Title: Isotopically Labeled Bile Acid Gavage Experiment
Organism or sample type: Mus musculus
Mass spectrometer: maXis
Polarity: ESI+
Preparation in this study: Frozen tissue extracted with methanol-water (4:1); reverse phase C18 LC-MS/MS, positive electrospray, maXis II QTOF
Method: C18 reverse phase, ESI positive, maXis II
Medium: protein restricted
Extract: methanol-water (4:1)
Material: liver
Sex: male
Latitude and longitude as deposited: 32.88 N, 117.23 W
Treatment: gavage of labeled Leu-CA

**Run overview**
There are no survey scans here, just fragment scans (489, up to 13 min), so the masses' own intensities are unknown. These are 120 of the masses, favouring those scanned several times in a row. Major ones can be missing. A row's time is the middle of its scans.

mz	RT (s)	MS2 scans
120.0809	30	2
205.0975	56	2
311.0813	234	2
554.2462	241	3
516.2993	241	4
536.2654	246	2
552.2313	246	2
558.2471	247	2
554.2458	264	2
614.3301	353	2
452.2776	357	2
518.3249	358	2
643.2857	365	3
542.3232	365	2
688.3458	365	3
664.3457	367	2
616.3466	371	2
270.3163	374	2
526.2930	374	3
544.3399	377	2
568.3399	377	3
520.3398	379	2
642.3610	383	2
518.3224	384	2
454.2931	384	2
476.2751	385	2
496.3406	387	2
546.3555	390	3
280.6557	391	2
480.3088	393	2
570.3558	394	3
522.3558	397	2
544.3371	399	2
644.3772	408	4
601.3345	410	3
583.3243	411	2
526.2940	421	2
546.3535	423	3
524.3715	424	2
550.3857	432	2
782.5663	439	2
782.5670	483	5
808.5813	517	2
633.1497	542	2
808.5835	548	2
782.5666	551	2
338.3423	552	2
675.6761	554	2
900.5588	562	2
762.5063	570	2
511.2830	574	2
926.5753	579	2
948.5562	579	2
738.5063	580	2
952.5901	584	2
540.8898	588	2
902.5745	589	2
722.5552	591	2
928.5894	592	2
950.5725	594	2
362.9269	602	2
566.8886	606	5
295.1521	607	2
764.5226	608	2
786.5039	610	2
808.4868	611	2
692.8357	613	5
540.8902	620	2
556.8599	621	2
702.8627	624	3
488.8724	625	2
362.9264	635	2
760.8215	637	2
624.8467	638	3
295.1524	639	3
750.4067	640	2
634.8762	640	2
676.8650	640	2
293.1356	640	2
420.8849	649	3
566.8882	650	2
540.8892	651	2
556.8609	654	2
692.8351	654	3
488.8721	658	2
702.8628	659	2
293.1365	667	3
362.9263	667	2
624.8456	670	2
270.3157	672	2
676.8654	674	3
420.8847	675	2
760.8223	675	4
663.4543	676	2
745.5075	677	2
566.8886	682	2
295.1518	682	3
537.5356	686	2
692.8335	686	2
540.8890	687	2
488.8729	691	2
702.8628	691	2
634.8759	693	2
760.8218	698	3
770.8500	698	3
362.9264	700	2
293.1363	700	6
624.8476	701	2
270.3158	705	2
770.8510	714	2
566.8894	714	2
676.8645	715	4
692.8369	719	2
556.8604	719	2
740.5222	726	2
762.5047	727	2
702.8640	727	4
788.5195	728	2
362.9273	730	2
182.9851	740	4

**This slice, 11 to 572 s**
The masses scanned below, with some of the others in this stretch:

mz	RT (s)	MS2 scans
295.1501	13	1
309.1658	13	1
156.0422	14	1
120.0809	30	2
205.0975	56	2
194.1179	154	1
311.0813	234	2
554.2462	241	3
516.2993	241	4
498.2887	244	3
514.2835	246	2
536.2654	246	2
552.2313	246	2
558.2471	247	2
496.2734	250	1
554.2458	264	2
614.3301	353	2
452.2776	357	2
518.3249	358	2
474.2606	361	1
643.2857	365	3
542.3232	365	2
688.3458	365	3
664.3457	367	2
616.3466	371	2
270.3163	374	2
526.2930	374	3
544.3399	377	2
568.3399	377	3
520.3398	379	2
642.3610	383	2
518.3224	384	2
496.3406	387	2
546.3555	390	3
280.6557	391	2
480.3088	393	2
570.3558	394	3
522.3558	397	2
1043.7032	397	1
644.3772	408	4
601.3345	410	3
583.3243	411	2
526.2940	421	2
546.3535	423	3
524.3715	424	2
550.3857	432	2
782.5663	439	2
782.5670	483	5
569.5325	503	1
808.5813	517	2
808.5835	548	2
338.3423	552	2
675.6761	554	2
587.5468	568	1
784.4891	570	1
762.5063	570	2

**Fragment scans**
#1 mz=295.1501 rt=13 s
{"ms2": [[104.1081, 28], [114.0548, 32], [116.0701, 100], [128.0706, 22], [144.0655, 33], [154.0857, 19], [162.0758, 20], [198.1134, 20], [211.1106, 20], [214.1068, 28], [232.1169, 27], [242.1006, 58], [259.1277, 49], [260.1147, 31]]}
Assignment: Ion C11H23N2O7+, likely [M+H]+ of C11H22N2O7; structure open. Confidence 0.91. Class: Carboxylic acids and derivatives. This scan alone may not settle the call.
Chance of each structure for C11H22N2O7 [M+H]+:
0.14 NCCCC(NCC(=O)C(O)C(O)C(O)CO)C(=O)O
0.11 NC(CCCNCC(=O)C(O)C(O)C(O)CO)C(=O)O (in silico)
0.04 NC(CCCNCC1(O)OCC(O)C(O)C1O)C(=O)O
0.71 none of these
Assigned peaks:
m/z 104.1081 C5H14NO+
m/z 114.0548 C5H8NO2+
m/z 116.0701 C5H10NO2+
m/z 128.0706 C6H10NO2+
m/z 144.0655 C6H10NO3+
m/z 154.0857 C8H12NO2+
m/z 162.0758 C6H12NO4+
m/z 198.1134 C10H16NO3+
m/z 214.1068 C10H16NO4+

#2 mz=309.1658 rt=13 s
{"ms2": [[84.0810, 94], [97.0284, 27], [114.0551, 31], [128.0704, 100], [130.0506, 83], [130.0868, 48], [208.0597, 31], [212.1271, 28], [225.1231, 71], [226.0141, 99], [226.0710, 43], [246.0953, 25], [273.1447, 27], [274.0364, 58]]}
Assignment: [M+H]+ of C12H24N2O7, probably fructosyl-lysine, NC(CCCCNCC(=O)C(O)C(O)C(O)CO)C(=O)O. This scan alone may not settle the call. Confidence 0.76.
Chance of each structure for C12H24N2O7 [M+H]+:
0.76 fructosyl-lysine, NC(CCCCNCC(=O)C(O)C(O)C(O)CO)C(=O)O
0.24 none of these
Assigned peaks:
m/z 84.0810 C5H10N+
m/z 97.0284 C5H5O2+
m/z 114.0551 C5H8NO2+
m/z 128.0704 C6H10NO2+
m/z 130.0506 C5H8NO3+
m/z 130.0868 C6H12NO2+ (*CCCCC(N)C(=O)O)
m/z 225.1231 C11H17N2O3+
m/z 273.1447 C12H21N2O5+

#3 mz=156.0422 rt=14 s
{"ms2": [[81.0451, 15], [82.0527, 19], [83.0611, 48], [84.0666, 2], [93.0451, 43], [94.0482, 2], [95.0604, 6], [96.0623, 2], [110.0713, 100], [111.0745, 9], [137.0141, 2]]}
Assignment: Small ions: 93.0451 C5H5N2+, 81.0451 C4H5N2+.

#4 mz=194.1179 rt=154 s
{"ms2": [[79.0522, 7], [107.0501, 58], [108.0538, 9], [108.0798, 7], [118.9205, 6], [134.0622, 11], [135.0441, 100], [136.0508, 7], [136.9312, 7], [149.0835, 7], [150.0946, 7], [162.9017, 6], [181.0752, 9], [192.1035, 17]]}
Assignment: The ion is C11H16NO2+. This scan alone may not settle the call. Confidence 0.98.
Chance of each structure for C11H16NO2 [M]+:
0.24 (4-carboxyphenyl)methyl-trimethylazanium, C[N+](C)(C)Cc1ccc(C(=O)O)cc1
0.76 none of these
Assigned peaks:
m/z 107.0501 C7H7O+
m/z 135.0441 C8H7O2+

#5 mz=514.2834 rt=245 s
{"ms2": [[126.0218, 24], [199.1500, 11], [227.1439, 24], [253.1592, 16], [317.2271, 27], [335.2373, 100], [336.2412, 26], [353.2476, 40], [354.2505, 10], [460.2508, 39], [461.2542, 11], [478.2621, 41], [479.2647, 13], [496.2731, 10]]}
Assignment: [M+H]+ of C26H43NO7S, probably 7-oxo-taurodeoxycholate, CC(CCC(=O)NCCS(=O)(=O)O)C1CCC2C3C(=O)CC4CC(O)CCC4(C)C3CC(O)C12C. Confidence 0.70.
Chance of each structure for C26H43NO7S [M+H]+:
0.70 7-oxo-taurodeoxycholate, CC(CCC(=O)NCCS(=O)(=O)O)C1CCC2C3C(=O)CC4CC(O)CCC4(C)C3CC(O)C12C
0.30 none of these
Assigned peaks:
m/z 126.0218 C2H8NO3S+
m/z 227.1439 C16H19O+
m/z 253.1592 C18H21O+
m/z 317.2271 C24H29+
m/z 335.2373 C24H31O+
m/z 353.2476 C24H33O2+
m/z 460.2508 C26H38NO4S+
m/z 478.2621 C26H40NO5S+
m/z 496.2731 C26H42NO6S+

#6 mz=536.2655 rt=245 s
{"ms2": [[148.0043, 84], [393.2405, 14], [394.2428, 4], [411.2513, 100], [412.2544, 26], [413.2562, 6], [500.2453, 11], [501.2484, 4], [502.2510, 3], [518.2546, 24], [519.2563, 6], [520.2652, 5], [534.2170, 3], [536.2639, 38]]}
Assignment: Comes out with scan 5, and the two masses fit one molecule, C26H43NO7S, as [M+H]+ there and [M+Na]+ here. Without that clue: Tentatively CC(CCC(=O)NCCS(=O)(=O)O)C1CCC2C3C(O)CC4CC(O)CCC4(C)C3CC(=O)C12C or a related isomer (C26H43NO7S, [M+Na]+). Confidence 0.62.
Assigned peaks:
m/z 148.0043 C2H7NNaO3S+
m/z 411.2513 C24H36NaO4+
m/z 518.2546 C26H41NNaO6S+
m/z 536.2639 precursor

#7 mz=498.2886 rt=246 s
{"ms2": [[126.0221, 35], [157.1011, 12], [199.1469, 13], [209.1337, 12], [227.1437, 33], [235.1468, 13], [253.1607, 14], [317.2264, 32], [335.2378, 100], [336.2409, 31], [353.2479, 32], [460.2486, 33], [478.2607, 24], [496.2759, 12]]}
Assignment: The ion is C26H44NO6S+. This scan alone may not settle the call. Confidence 0.97.
Assigned peaks:
m/z 126.0221 C2H8NO3S+
m/z 157.1011 C12H13+
m/z 209.1337 C16H17+
m/z 227.1437 C16H19O+
m/z 317.2264 C24H29+
m/z 335.2378 C24H31O+
m/z 353.2479 C24H33O2+

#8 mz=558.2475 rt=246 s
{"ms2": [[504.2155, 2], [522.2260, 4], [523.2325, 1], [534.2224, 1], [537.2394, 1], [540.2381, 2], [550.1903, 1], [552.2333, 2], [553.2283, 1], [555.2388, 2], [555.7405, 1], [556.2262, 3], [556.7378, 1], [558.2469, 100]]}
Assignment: Appears at about the same time as scan 5, and the two masses fit one molecule, C26H43NO7S, as [M+H]+ there and [M+2Na-H]+ here. Without that clue: Precursor loses H2O to 540.2381, 2 H2O to 522.2260, 3 H2O to 504.2155.

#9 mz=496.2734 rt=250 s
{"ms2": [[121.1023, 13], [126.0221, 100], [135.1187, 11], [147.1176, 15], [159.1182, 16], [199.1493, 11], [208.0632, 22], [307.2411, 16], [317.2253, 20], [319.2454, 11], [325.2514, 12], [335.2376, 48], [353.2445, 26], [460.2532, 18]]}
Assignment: Appears at about the same time as scan 5, and the two masses fit one molecule, C26H43NO7S, as [M+H]+ there and [M+H-H2O]+ here. The ion is then C26H42NO6S+.
Assigned peaks:
m/z 121.1023 C9H13+
m/z 126.0221 C2H8NO3S+
m/z 147.1176 C11H15+
m/z 199.1493 C15H19+
m/z 208.0632 C7H14NO4S+
m/z 319.2454 C21H35S+
m/z 335.2376 C24H31O+
m/z 460.2532 C26H38NO4S+

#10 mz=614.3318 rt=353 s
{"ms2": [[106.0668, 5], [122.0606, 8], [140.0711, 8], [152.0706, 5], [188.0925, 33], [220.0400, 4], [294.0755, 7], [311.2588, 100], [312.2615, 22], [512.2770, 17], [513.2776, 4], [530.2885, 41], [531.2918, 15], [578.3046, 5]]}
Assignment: Ion formula probably C27H53NO12P+. Confidence 0.59.
Chance of each structure for C27H52NO12P [M+H]+:
0.09 CCCCCCC=CCCCCCCCC(=O)OCC(O)COP(=O)(O)OCCNCC1(O)OCC(O)C(O)C1O (in silico)
0.04 CCCCCCC=CCCCCCCCC(=O)OC(CO)COP(=O)(O)OCCNCC1(O)OCC(O)C(O)C1O (in silico)
0.87 none of these
Assigned peaks:
m/z 122.0606 C7H8NO+
m/z 140.0711 C7H10NO2+
m/z 152.0706 C8H10NO2+
m/z 188.0925 C8H14NO4+
m/z 311.2588 C19H35O3+
m/z 512.2770 C26H43NO7P+
m/z 530.2885 C26H45NO8P+

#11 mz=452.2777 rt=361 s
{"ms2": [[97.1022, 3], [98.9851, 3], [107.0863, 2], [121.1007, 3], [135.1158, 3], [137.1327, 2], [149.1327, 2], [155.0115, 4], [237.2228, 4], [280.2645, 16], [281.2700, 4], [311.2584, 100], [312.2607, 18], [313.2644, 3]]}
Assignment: [M+H]+ of LPE 16:1, C21H42NO7P (rule-based lipid annotation). Double-bond position and branching are not determined.
Assigned peaks:
m/z 155.0115 C3H8O5P+
m/z 237.2228 C16H29O+
m/z 280.2645 C18H34NO+
m/z 311.2584 C19H35O3+

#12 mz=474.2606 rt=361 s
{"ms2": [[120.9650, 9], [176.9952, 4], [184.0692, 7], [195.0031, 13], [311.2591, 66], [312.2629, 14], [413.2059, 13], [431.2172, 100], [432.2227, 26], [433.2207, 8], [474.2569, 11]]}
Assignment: Comes out with scan 11, and the two masses fit one molecule, C21H42NO7P, as [M+H]+ there and [M+Na]+ here. Tentatively the lipid LPE 16:1 (C21H42NO7P, [M+Na]+). Confidence 0.52.
Assigned peaks:
m/z 195.0031 C3H9NaO6P+
m/z 311.2591 C19H35O3+
m/z 413.2059 C19H35NaO6P+
m/z 431.2172 C19H37NaO7P+
m/z 474.2569 precursor

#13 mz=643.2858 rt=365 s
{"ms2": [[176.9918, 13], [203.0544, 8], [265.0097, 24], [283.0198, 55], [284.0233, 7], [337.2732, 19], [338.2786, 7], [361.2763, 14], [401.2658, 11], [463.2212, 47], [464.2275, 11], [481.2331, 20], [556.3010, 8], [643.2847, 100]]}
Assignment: Tentatively the lipid LPI 20:4 (C29H49O12P, [M+Na]+). Confidence 0.56.
Assigned peaks:
m/z 176.9918 C3H7NaO5P+
m/z 265.0097 C6H11NaO8P+
m/z 283.0198 C6H13NaO9P+
m/z 463.2212 C23H37NaO6P+
m/z 481.2331 C23H39NaO7P+
m/z 643.2847 precursor

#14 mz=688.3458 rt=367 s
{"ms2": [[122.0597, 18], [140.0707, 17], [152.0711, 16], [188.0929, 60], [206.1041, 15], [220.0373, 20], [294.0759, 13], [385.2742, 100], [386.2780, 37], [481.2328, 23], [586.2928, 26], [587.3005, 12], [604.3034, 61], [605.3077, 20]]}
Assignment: Tentatively CCC=CCC=CCC=CCC=CCC=CCC=CCCC(=O)OC(CO)COP(=O)(O)OCCNCC1(O)OCC(O)C(O)C1O or a related isomer (C33H54NO12P, [M+H]+). Confidence 0.51.
Chance of each structure for C33H54NO12P [M+H]+:
0.37 CCC=CCC=CCC=CCC=CCC=CCC=CCCC(=O)OC(CO)COP(=O)(O)OCCNCC1(O)OCC(O)C(O)C1O
0.33 CCC=CCC=CCC=CCC=CCC=CCC=CCCC(=O)OCC(O)COP(=O)(O)OCCNCC1(O)OCC(O)C(O)C1O
0.30 none of these
Assigned peaks:
m/z 122.0597 C7H8NO+
m/z 140.0707 C7H10NO2+
m/z 152.0711 C8H10NO2+
m/z 188.0929 C8H14NO4+
m/z 220.0373 C7H11NO5P+
m/z 294.0759 C17H12NO4+
m/z 385.2742 C25H37O3+
m/z 481.2328 C24H35NO9+•
m/z 586.2928 C32H45NO7P+
m/z 587.3005 C29H48O10P+
m/z 604.3034 C32H47NO8P+

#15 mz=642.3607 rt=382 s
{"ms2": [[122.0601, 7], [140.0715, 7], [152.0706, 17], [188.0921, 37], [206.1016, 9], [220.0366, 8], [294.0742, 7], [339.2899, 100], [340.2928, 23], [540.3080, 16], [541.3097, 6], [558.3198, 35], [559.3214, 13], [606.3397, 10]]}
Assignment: Small ions: 140.0715 C7H10NO2+, 122.0601 C7H8NO+.

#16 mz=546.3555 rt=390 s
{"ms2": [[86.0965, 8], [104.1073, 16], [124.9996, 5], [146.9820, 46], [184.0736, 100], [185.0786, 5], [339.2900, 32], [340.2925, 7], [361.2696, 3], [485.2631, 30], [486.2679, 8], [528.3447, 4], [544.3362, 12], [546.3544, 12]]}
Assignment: Ion C28H53NO7P+, likely [M+H]+ of C28H52NO7P; structure open. Confidence 0.84.
Assigned peaks:
m/z 86.0965 C5H12N+
m/z 104.1073 C5H14NO+
m/z 124.9996 C2H6O4P+
m/z 184.0736 C5H15NO4P+
m/z 339.2900 C21H39O3+
m/z 546.3544 precursor

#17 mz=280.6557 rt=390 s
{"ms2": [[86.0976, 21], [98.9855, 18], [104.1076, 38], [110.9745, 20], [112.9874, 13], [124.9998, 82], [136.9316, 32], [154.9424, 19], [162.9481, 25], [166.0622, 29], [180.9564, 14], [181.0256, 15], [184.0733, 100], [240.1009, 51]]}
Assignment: Reads as inorganic or metal-containing ion. This scan alone may not settle the call. Confidence 0.78.

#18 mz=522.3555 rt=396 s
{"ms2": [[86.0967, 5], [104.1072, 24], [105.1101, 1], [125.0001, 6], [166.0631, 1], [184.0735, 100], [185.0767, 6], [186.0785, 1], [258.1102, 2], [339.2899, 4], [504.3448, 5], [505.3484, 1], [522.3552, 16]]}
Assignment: lysophosphatidylcholine; LPC 18:1; C26H52NO7P; [M+H]+. Double-bond position and branching are not determined.
Assigned peaks:
m/z 86.0967 C5H12N+
m/z 104.1072 C5H14NO+
m/z 125.0001 C2H6O4P+
m/z 184.0735 C5H15NO4P+
m/z 504.3448 C26H51NO6P+
m/z 522.3552 precursor

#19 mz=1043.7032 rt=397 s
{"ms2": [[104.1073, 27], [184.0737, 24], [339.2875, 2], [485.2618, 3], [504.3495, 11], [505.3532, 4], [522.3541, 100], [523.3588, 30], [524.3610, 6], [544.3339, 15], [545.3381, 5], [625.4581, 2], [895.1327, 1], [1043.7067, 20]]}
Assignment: Elutes with scan 18, and together they fit one molecule, C26H52NO7P, as [M+H]+ there and [2M+H]+ here. The ion is then C52H105N2O14P2+.

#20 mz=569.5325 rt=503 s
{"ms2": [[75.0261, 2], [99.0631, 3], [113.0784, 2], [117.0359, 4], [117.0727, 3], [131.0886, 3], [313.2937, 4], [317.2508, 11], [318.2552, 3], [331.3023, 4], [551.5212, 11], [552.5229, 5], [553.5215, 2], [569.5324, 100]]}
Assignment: Precursor loses H2O to 551.5212.

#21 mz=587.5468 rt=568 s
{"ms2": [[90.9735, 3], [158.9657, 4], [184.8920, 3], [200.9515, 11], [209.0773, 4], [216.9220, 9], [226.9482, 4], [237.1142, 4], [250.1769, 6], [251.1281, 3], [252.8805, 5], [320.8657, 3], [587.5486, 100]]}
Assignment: Reads as inorganic or metal-containing ion. Confidence 0.80.

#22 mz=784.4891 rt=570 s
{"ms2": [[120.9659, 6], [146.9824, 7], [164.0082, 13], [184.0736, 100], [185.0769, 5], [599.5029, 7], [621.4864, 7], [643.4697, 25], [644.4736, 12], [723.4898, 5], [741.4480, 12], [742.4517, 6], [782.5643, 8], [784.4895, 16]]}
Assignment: Ion formula probably C43H72NNaO8P+. Confidence 0.68. Class: Glycerophospholipids.
Assigned peaks:
m/z 146.9824 C2H5NaO4P+
m/z 164.0082 C2H8NNaO4P+
m/z 643.4697 C41H64NaO4+
m/z 741.4480 C41H67NaO8P+
m/z 784.4895 precursor

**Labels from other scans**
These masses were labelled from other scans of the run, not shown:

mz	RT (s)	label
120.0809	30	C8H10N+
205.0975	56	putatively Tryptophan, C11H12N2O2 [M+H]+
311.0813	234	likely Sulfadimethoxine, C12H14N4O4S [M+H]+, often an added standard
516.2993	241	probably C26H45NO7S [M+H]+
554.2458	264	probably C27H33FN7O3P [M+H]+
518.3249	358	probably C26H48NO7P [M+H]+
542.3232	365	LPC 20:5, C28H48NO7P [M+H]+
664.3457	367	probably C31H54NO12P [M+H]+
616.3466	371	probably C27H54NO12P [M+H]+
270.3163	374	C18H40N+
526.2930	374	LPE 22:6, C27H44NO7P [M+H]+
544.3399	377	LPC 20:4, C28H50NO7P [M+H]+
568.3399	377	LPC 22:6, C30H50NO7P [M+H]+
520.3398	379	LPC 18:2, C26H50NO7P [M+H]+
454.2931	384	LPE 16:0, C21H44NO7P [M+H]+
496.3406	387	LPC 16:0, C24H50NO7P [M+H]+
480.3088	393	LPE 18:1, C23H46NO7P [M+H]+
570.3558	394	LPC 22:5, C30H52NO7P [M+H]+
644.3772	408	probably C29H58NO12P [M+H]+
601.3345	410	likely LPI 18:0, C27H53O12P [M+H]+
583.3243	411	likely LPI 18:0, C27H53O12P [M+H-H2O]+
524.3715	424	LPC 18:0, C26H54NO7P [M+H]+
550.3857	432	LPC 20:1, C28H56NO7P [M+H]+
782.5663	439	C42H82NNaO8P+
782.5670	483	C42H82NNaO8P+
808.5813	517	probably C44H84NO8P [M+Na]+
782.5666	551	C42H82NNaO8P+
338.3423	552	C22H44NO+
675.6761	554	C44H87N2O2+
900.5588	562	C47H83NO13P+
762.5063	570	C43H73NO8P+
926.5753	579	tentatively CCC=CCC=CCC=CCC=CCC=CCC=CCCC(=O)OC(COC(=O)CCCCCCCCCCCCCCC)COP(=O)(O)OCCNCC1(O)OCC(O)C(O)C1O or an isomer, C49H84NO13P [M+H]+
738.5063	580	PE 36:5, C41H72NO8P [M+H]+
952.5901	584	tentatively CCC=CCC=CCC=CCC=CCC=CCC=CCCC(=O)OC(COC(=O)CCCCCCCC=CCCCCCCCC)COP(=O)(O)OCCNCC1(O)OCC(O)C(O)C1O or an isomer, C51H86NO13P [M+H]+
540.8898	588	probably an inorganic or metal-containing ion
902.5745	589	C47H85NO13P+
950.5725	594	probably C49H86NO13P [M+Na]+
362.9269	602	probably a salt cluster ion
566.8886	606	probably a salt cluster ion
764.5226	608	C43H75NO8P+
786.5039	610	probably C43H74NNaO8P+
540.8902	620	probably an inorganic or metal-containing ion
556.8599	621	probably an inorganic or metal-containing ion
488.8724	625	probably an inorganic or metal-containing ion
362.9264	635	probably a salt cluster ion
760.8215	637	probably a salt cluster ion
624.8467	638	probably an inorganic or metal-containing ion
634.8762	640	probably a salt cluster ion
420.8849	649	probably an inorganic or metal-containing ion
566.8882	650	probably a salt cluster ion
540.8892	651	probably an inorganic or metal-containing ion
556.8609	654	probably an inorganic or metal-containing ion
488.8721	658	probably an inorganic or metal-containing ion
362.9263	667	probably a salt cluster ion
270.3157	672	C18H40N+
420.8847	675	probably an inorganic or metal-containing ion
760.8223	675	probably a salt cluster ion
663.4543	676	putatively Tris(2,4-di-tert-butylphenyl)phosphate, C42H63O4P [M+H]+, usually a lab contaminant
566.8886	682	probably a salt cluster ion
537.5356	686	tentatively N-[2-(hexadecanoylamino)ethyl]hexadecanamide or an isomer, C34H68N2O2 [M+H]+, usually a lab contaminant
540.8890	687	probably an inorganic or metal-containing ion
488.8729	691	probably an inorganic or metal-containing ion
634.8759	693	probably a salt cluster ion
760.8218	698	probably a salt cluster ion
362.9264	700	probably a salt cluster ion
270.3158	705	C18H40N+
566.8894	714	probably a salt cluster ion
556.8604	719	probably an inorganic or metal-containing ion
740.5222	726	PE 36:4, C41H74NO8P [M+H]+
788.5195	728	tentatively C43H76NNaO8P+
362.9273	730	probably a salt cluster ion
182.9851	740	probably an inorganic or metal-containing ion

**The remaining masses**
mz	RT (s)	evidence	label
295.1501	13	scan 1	probably C11H22N2O7 [M+H]+
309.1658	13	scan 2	likely fructosyl-lysine, C12H24N2O7 [M+H]+
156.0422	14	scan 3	unlabelled
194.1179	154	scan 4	probably C11H16NO2+
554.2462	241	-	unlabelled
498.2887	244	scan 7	probably C26H44NO6S+
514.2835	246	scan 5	likely 7-oxo-taurodeoxycholate, C26H43NO7S [M+H]+
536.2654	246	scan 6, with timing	tentatively CC(CCC(=O)NCCS(=O)(=O)O)C1CCC2C3C(O)CC4CC(O)CCC4(C)C3CC(=O)C12C or an isomer, C26H43NO7S [M+Na]+, though it may just be [M+Na]+ of the molecule that gives 514.2835 (likely 7-oxo-taurodeoxycholate)
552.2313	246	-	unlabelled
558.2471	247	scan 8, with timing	probably [M+2Na-H]+ of the molecule that gives 514.2835 (likely 7-oxo-taurodeoxycholate)
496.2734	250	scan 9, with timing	probably [M+H-H2O]+ of the molecule that gives 514.2835 (likely 7-oxo-taurodeoxycholate)
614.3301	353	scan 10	tentatively C27H53NO12P+
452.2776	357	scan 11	LPE 16:1, C21H42NO7P [M+H]+
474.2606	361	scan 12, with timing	probably [M+Na]+ of the molecule that gives 452.2776 (LPE 16:1)
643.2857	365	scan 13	tentatively LPI 20:4, C29H49O12P [M+Na]+
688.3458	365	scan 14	tentatively CCC=CCC=CCC=CCC=CCC=CCC=CCCC(=O)OC(CO)COP(=O)(O)OCCNCC1(O)OCC(O)C(O)C1O or an isomer, C33H54NO12P [M+H]+
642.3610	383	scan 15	unlabelled
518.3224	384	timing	probably [M+Na]+ of the molecule that gives 496.3406 (LPC 16:0)
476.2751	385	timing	probably [M+Na]+ of the molecule that gives 454.2931 (LPE 16:0)
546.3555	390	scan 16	probably C28H52NO7P [M+H]+
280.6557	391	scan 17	probably an inorganic or metal-containing ion
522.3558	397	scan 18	LPC 18:1, C26H52NO7P [M+H]+
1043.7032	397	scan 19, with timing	probably [2M+H]+ of the molecule that gives 522.3558 (LPC 18:1)
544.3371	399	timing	probably [M+Na]+ of the molecule that gives 522.3558 (LPC 18:1)
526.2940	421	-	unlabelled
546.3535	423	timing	probably [M+Na]+ of the molecule that gives 524.3715 (LPC 18:0)
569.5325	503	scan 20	unlabelled
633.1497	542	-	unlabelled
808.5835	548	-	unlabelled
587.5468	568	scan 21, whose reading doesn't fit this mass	unlabelled
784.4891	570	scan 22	tentatively C43H72NNaO8P+
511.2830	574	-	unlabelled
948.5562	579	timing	probably [M+Na]+ of the molecule that gives 926.5753 (C49H84NO13P)
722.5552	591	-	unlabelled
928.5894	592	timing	probably [M+H]+ of the molecule that gives 950.5725 (C49H86NO13P)
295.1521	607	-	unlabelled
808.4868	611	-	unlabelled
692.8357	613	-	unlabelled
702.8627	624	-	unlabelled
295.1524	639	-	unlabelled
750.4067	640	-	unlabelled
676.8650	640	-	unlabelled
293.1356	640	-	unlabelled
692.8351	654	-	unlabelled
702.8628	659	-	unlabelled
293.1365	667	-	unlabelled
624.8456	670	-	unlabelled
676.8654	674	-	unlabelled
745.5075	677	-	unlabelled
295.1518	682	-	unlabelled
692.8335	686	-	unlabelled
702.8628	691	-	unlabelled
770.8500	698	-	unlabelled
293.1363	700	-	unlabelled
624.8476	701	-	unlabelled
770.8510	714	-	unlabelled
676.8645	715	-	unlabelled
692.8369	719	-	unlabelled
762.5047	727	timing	probably [M+Na]+ of the molecule that gives 740.5222 (PE 36:4)
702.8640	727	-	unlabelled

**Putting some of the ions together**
- At 246 s, 3 masses probably come from one molecule, likely 7-oxo-taurodeoxycholate (C26H43NO7S): 514.2835 [M+H]+, 496.2734 [M+H-H2O]+ and 558.2471 [M+2Na-H]+.
- At 357 s, 2 masses probably come from one molecule, LPE 16:1 (C21H42NO7P): 452.2776 [M+H]+ and 474.2606 [M+Na]+.
- At 384 s, 2 masses probably come from one molecule, LPE 16:0 (C21H44NO7P): 454.2931 [M+H]+ and 476.2751 [M+Na]+.
- At 387 s, 2 masses probably come from one molecule, LPC 16:0 (C24H50NO7P): 496.3406 [M+H]+ and 518.3224 [M+Na]+.
- At 397 s, 3 masses probably come from one molecule, LPC 18:1 (C26H52NO7P): 522.3558 [M+H]+, 544.3371 [M+Na]+ and 1043.7032 [2M+H]+.
- At 424 s, 2 masses probably come from one molecule, LPC 18:0 (C26H54NO7P): 524.3715 [M+H]+ and 546.3535 [M+Na]+.
- At 579 s, 2 masses probably come from one molecule, tentatively CCC=CCC=CCC=CCC=CCC=CCC=CCCC(=O)OC(COC(=O)CCCCCCCCCCCCCCC)COP(=O)(O)OCCNCC1(O)OCC(O)C(O)C1O or an isomer (C49H84NO13P): 926.5753 [M+H]+ and 948.5562 [M+Na]+.
- At 594 s, 2 masses probably come from one molecule, C49H86NO13P: 950.5725 [M+Na]+ and 928.5894 [M+H]+.
- At 726 s, 2 masses probably come from one molecule, PE 36:4 (C41H74NO8P): 740.5222 [M+H]+ and 762.5047 [M+Na]+.